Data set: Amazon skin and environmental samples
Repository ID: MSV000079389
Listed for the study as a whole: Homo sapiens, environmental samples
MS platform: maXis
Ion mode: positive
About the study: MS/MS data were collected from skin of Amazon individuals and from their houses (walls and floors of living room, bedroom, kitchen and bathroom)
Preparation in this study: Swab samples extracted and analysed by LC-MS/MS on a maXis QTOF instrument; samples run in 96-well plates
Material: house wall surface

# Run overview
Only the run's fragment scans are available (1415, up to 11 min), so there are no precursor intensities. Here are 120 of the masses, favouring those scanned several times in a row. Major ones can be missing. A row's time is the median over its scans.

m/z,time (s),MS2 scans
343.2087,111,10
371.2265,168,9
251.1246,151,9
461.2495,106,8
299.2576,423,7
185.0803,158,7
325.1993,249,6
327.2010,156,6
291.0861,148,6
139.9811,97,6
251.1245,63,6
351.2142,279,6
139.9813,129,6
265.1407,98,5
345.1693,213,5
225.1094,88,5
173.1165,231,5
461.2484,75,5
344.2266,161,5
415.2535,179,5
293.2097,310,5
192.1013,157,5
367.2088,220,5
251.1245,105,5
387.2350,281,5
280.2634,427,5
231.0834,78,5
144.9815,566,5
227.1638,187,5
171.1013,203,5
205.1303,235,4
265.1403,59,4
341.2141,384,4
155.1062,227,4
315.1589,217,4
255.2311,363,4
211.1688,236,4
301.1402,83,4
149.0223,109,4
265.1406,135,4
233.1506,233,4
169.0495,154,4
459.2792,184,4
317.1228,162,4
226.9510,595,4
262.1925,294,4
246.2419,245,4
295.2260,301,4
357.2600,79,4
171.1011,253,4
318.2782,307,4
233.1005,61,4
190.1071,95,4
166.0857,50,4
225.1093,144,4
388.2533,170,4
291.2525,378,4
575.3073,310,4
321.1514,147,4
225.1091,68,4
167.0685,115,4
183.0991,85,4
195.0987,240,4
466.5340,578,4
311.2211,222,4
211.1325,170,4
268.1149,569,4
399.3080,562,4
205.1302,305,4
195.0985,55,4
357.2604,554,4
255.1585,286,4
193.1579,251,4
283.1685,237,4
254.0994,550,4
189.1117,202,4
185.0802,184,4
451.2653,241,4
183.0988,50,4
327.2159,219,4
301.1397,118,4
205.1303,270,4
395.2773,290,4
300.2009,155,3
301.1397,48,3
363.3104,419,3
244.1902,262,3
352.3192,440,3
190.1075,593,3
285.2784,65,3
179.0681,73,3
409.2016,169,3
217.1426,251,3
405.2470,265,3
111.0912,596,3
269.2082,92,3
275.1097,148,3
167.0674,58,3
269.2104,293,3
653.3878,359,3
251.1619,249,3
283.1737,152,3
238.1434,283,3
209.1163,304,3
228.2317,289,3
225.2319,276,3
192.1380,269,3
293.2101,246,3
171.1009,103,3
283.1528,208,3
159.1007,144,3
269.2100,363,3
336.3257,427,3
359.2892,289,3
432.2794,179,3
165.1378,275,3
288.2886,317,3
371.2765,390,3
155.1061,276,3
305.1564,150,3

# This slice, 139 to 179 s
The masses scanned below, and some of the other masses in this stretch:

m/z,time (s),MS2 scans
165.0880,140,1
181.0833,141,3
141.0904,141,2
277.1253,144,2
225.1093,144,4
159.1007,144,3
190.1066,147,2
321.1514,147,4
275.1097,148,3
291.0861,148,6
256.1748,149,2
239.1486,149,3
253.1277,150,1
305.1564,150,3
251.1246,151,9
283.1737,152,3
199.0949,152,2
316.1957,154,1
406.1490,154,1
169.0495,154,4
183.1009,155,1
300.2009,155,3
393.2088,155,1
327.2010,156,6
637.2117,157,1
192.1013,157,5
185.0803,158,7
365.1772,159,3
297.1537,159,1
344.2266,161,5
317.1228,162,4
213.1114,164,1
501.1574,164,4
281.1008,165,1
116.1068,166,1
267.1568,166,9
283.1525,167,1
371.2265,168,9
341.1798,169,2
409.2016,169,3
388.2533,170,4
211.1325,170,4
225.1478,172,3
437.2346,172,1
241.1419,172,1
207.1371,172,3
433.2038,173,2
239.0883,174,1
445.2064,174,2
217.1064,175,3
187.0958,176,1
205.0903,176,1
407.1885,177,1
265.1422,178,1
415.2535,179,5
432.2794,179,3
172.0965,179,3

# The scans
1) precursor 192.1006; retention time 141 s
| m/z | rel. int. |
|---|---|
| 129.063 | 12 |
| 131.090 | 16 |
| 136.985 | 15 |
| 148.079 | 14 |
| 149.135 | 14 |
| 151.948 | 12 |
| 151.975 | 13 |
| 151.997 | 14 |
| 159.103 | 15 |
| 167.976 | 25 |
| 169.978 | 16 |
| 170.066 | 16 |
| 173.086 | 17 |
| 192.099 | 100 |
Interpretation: No confident match or formula.

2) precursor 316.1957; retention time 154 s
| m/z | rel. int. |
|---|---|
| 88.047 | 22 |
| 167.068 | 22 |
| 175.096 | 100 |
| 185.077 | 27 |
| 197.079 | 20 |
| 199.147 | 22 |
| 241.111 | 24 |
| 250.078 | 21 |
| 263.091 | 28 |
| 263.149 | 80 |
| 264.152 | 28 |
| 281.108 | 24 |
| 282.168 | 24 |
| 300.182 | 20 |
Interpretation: No confident match or formula.

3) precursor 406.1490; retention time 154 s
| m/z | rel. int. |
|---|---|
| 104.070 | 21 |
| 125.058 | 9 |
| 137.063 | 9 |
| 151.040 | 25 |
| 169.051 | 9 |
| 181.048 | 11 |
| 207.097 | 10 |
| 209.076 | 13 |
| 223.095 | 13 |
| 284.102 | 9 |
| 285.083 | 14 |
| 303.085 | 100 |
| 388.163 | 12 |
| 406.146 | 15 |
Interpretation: Small ions: 104.070 C4H10NO2+.

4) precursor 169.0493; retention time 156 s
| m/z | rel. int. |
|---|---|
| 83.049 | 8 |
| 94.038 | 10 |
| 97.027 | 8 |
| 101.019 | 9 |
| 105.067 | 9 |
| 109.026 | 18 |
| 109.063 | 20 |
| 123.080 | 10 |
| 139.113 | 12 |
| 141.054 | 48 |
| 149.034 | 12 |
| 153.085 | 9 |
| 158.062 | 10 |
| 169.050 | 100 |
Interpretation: Composition C8H9O4+; not identified further.

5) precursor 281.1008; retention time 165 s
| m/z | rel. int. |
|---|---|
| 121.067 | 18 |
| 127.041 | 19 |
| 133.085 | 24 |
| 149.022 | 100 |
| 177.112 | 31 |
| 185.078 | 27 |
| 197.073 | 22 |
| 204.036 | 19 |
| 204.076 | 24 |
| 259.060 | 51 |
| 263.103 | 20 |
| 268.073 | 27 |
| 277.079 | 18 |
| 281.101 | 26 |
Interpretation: Tentative composition C14H17O6+. This scan alone may not settle the call. Much of the strong signal is not assigned to this ion.

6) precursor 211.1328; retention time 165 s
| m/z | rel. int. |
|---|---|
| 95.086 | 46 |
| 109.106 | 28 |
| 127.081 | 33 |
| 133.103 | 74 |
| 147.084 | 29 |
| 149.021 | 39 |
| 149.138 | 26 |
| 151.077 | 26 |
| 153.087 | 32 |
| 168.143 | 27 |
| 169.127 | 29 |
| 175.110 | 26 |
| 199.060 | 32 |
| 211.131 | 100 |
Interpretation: Small ions: 95.086 C7H11+.

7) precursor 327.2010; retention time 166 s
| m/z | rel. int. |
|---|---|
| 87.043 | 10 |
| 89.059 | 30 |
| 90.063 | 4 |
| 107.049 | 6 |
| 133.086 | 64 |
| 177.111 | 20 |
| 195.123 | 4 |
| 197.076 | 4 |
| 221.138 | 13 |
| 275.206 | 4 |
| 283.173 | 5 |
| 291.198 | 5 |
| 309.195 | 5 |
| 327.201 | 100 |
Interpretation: [M+H]+ of C14H30O8, probably heptaethylene glycol, OCCOCCOCCOCCOCCOCCOCCO. Confidence 0.88. Likely class: Organooxygen compounds.
Ranked candidates for C14H30O8 [M+H]+:
heptaethylene glycol, OCCOCCOCCOCCOCCOCCOCCO 88%
something else 12%
Fragment ions:
87.043: C4H7O2+
89.059: C4H9O2+
107.049: C7H7O+
133.086: C6H13O3+ (C8H18O5 lost)
177.111: C8H17O4+ (C6H14O4 lost)
195.123: C8H19O5+ (C6H12O3 lost)
221.138: C10H21O5+ (C4H10O3 lost)
327.201: C14H31O8+ (precursor)

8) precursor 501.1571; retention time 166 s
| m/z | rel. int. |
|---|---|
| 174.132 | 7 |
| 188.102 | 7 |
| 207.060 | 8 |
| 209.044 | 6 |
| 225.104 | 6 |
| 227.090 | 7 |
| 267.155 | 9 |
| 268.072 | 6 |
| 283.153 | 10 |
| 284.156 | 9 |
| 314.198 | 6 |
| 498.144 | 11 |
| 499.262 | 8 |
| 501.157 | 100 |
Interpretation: Tentative composition C20H30NaO13+. This ion alone may not settle the call.

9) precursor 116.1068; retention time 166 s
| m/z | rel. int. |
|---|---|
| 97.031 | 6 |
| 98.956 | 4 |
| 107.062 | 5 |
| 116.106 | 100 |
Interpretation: Tentative composition C6H14NO+.

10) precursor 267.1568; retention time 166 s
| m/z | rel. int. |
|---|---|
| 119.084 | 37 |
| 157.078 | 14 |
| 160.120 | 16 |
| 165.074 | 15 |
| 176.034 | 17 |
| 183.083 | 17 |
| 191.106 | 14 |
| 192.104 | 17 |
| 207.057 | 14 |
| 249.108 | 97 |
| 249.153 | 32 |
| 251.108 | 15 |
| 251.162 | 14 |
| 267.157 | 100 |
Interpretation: Not annotated.

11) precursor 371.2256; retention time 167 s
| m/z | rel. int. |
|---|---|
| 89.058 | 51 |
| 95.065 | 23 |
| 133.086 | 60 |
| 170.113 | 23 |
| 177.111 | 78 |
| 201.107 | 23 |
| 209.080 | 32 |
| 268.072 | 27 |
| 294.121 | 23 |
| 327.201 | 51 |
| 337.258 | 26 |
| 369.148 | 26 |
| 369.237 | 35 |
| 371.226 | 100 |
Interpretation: Composition C16H35O9+; not identified further. This scan alone may not settle the call. Much of the strong signal is not assigned to this ion.

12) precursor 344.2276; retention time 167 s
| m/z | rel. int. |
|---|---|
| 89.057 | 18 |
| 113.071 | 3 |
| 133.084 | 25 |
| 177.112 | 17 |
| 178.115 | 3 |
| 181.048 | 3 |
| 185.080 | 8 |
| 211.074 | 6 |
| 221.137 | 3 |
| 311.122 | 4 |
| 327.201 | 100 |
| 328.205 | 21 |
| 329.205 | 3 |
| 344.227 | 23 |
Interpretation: Tentative composition C14H34NO8+. This ion alone may not settle the call. Confidence 0.57.
Fragment ions:
177.112: C8H17O4+
185.080: C9H13O4+
327.201: C14H31O8+ (NH3 lost)
344.227: C14H34NO8+ (precursor)

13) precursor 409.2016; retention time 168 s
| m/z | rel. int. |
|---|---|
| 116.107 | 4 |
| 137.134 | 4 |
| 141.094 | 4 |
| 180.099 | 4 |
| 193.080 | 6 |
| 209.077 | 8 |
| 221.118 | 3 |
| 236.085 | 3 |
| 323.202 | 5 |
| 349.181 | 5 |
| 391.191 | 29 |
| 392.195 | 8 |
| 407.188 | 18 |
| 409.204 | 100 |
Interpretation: Losses from the precursor: H2O to 391.191, C2H4O2 to 349.181, C3H2O3 to 323.202.

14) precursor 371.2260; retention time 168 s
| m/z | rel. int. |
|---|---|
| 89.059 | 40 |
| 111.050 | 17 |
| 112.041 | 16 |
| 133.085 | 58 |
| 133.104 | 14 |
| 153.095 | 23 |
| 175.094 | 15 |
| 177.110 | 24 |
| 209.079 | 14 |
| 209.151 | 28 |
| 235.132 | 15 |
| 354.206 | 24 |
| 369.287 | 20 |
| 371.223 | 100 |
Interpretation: Small ions: 89.059 C4H9O2+. Possible markers: 89.059 (polyethylene glycol unit).

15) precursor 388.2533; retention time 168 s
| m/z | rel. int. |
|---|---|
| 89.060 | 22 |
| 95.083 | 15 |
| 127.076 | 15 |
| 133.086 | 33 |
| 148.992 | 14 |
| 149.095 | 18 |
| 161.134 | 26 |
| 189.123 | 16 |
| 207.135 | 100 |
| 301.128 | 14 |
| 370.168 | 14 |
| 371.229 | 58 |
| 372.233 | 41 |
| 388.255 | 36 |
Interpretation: Tentative composition C16H38NO9+. This scan alone may not settle the call.

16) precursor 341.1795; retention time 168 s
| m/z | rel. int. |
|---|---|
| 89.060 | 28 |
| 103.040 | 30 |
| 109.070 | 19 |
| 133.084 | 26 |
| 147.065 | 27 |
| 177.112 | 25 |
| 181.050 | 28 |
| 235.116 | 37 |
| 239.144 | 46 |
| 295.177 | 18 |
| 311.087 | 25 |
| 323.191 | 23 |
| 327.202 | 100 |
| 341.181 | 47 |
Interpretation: Small ions: 103.040 C4H7O3+, 89.060 C4H9O2+. Possible markers: 89.060 (polyethylene glycol unit).

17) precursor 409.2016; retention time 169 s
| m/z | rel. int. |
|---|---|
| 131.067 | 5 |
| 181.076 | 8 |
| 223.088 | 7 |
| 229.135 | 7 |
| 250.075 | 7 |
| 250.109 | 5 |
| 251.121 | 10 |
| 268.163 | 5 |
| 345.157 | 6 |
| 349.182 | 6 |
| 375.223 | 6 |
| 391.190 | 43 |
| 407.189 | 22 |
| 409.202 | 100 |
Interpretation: Losses from the precursor: H2O to 391.190.

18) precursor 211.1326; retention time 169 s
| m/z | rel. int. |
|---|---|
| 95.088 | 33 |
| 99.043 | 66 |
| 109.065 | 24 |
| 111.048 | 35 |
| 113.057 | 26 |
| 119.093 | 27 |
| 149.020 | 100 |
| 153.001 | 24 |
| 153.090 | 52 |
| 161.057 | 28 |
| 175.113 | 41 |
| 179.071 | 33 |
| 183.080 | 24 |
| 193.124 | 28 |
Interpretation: Composition C12H19O3+; not identified further. This scan alone may not settle the call. Much of the strong signal is not assigned to this ion.

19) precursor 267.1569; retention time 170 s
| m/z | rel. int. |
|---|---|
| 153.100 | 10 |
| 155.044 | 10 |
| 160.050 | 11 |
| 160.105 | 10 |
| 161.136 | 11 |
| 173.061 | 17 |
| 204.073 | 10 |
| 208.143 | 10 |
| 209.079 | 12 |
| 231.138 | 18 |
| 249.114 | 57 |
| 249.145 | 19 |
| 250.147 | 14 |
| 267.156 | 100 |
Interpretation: Tentative composition C13H24NaO4+. This scan alone may not settle the call.

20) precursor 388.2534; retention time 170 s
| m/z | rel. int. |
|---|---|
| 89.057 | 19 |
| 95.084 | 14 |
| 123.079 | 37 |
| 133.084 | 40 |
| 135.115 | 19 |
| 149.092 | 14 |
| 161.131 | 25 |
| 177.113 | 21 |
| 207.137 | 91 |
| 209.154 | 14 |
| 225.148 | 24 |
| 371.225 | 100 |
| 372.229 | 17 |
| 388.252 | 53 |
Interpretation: Tentative composition C16H38NO9+. This scan alone may not settle the call.

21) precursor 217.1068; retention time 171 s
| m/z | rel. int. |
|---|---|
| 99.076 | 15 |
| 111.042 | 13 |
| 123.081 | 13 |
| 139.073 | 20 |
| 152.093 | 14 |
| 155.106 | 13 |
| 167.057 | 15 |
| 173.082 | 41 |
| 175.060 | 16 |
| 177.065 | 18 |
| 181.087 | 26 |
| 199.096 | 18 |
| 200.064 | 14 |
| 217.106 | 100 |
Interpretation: Tentative composition C10H17O5+. This scan alone may not settle the call. Much of the strong signal is not assigned to this ion.

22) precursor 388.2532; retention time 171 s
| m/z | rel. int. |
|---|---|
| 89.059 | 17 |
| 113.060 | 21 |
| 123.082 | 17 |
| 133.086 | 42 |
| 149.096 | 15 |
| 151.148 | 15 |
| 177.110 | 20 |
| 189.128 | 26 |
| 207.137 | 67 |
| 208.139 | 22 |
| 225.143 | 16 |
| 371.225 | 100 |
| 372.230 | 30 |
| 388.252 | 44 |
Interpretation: [M+NH4]+ of C16H34O9, probably Octaethylene glycol, OCCOCCOCCOCCOCCOCCOCCOCCO. This scan alone may not settle the call. Confidence 0.71.
Ranked candidates for C16H34O9 [M+NH4]+:
Octaethylene glycol, OCCOCCOCCOCCOCCOCCOCCOCCO 71%
something else 29%
Fragment ions:
89.059: C4H9O2+
113.060: C6H9O2+
133.086: C6H13O3+
149.096: C10H13O+
151.148: C11H19+
189.128: C13H17O+
207.137: C13H19O2+
371.225: C16H35O9+ (NH3 lost)
388.252: C16H38NO9+ (precursor)

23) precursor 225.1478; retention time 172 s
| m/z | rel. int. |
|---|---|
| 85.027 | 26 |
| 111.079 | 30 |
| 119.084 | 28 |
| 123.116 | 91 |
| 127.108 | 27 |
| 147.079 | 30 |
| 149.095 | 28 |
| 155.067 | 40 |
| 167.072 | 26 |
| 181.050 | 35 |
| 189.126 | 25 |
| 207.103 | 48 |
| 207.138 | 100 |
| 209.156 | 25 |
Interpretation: Losses from the precursor: H2O to 207.138, 2 H2O to 189.126.

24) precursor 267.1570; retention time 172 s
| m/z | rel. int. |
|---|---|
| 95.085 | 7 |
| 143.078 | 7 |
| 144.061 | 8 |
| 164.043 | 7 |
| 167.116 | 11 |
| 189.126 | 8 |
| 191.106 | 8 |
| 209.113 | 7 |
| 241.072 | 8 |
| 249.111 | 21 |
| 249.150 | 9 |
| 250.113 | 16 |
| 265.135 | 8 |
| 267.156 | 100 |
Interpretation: Composition C13H24NaO4+; not identified further. This scan alone may not settle the call.

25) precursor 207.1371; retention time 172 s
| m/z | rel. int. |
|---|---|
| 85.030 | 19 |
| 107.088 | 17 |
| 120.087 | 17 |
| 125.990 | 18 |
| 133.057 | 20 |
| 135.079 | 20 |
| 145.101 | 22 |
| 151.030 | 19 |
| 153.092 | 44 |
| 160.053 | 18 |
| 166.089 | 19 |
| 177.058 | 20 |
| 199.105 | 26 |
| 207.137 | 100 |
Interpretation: Composition C13H19O2+; not identified further. This scan alone may not settle the call. Much of the strong signal is not assigned to this ion.

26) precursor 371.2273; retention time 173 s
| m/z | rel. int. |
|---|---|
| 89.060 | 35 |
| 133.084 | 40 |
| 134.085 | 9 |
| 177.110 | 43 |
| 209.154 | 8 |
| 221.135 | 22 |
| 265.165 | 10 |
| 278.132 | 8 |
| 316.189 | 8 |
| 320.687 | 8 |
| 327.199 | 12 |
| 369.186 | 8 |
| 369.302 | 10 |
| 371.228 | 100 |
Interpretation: Elutes with scan 22, and the two masses fit one molecule, C16H34O9, as [M+NH4]+ there and [M+H]+ here. The ion is then C16H35O9+.

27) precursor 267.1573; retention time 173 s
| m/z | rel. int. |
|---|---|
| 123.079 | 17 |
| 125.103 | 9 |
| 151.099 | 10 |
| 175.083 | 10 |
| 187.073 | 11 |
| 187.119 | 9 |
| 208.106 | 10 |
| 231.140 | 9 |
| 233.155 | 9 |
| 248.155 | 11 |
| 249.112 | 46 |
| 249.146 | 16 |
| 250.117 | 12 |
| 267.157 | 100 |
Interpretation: Tentative composition C13H24NaO4+. This scan alone may not settle the call.

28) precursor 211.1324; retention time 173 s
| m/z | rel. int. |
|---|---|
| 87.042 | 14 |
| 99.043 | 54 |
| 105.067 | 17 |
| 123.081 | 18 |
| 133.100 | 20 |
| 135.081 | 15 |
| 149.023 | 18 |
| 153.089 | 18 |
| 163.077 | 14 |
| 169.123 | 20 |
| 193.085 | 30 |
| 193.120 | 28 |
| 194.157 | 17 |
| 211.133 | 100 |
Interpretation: Tentative composition C12H19O3+.

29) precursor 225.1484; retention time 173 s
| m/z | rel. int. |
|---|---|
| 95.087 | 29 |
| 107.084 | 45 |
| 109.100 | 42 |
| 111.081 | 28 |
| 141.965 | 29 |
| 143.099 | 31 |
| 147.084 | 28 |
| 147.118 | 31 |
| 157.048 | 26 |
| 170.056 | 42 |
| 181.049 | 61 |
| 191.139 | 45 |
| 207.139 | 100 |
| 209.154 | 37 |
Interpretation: Composition C13H21O3+; not identified further. Much of the strong signal is not assigned to this ion.

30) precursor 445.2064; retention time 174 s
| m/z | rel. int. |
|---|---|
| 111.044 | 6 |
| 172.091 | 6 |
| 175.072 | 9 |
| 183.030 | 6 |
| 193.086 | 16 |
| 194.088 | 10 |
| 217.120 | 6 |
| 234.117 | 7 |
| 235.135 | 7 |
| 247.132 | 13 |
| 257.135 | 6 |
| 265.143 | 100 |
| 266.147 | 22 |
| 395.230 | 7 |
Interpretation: [M+H]+ of C21H32O10; probably dihydrophaseic acid 4-O-glucoside, CC(C=CC1(O)C2(C)COC1(C)CC(OC1OC(CO)C(O)C(O)C1O)C2)=CC(=O)O or a near isomer. Confidence 0.84.
Fragment ions:
111.044: C6H7O2+
183.030: C8H7O5+
193.086: C11H13O3+
247.132: C15H19O3+ (C6H14O7 lost)
265.143: C15H21O4+ (C6H12O6 lost)

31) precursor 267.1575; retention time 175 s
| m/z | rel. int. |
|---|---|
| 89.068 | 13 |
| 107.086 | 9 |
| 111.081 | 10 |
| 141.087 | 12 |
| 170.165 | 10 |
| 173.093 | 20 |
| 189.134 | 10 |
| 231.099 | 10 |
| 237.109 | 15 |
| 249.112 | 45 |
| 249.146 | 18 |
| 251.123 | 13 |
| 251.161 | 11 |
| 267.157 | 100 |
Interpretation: Tentative composition C15H23O4+. This scan alone may not settle the call.

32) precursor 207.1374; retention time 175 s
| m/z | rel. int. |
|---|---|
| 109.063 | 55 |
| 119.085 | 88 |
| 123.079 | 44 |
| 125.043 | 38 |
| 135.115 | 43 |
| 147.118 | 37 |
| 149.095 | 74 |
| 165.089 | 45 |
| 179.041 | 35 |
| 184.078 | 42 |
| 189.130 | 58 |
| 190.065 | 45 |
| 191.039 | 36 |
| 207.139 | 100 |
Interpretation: Composition C13H19O2+; not identified further. This scan alone may not settle the call. Much of the strong signal is not assigned to this ion.

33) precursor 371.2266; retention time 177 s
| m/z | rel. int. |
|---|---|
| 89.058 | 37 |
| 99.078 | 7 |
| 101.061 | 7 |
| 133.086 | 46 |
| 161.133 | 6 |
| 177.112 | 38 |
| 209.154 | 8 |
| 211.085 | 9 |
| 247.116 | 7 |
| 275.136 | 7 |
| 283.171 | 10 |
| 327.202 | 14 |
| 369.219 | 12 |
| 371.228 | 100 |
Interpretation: Comes out with scan 22, and the two masses fit one molecule, C16H34O9, as [M+NH4]+ there and [M+H]+ here. So this ion is probably C16H35O9+.

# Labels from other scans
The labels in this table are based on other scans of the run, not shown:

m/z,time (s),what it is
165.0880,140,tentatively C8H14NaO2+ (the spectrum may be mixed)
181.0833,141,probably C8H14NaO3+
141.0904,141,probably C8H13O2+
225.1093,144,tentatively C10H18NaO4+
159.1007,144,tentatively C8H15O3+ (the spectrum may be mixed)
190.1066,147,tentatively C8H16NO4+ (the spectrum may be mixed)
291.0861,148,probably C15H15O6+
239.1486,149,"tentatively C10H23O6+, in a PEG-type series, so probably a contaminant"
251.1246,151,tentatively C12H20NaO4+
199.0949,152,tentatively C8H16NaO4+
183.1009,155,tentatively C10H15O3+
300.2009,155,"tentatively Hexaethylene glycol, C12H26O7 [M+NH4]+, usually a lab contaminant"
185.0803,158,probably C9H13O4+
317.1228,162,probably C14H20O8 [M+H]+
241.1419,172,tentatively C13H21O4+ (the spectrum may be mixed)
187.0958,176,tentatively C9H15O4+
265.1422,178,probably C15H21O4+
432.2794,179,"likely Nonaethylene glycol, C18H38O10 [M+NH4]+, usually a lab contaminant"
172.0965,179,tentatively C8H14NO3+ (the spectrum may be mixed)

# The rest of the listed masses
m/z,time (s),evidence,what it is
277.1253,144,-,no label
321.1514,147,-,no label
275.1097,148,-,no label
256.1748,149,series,"probably an ethoxylated polymer, one of a series with steps of C2H4O"
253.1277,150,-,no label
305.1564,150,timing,"probably [M+Na]+ of the molecule that gives 300.2009 (tentatively Hexaethylene glycol), usually a lab contaminant"
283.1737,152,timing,"probably [M+H]+ of the molecule that gives 300.2009 (tentatively Hexaethylene glycol), usually a lab contaminant"
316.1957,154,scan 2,no label
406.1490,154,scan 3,no label
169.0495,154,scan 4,probably C8H9O4+
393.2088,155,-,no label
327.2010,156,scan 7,"likely heptaethylene glycol, C14H30O8 [M+H]+, usually a lab contaminant"
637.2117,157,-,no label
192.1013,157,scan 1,no label
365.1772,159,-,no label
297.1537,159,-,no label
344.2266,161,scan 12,"tentatively C14H34NO8+, in a PEG-type series, so probably a contaminant"
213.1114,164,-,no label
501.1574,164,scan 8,tentatively C20H30NaO13+
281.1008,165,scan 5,tentatively C14H17O6+ (the spectrum may be mixed)
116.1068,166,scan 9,tentatively C6H14NO+
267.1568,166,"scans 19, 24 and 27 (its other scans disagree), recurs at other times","tentatively C13H24NaO4+ (perhaps background, or a peak's tail)"
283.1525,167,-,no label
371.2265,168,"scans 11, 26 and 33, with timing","probably [M+H]+ of the molecule that gives 388.2533 (likely Octaethylene glycol), usually a lab contaminant"
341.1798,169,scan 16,no label
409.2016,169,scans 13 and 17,no label
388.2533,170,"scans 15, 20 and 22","likely Octaethylene glycol, C16H34O9 [M+NH4]+, usually a lab contaminant"
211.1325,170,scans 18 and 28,probably C12H19O3+ (the spectrum may be mixed)
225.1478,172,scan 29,probably C13H21O3+ (the spectrum may be mixed)
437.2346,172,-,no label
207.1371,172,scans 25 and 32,probably C13H19O2+ (the spectrum may be mixed)
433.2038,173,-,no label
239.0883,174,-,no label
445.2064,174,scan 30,"likely dihydrophaseic acid 4-O-glucoside or an isomer, C21H32O10 [M+H]+"
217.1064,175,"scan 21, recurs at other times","tentatively C10H17O5+ (the spectrum may be mixed) (perhaps background, or a peak's tail)"
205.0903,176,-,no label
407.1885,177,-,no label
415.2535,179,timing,"probably [M+H]+ of the molecule that gives 432.2794 (likely Nonaethylene glycol), usually a lab contaminant"

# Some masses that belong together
- At 155 s, 3 masses probably come from one molecule, tentatively Hexaethylene glycol (C12H26O7), usually a lab contaminant: 300.2009 [M+NH4]+, 283.1737 [M+H]+ and 305.1564 [M+Na]+.
- At 170 s, 2 masses probably come from one molecule, likely Octaethylene glycol (C16H34O9), usually a lab contaminant: 388.2533 [M+NH4]+ and 371.2265 [M+H]+.
- At 179 s, 2 masses probably come from one molecule, likely Nonaethylene glycol (C18H38O10), usually a lab contaminant: 432.2794 [M+NH4]+ and 415.2535 [M+H]+.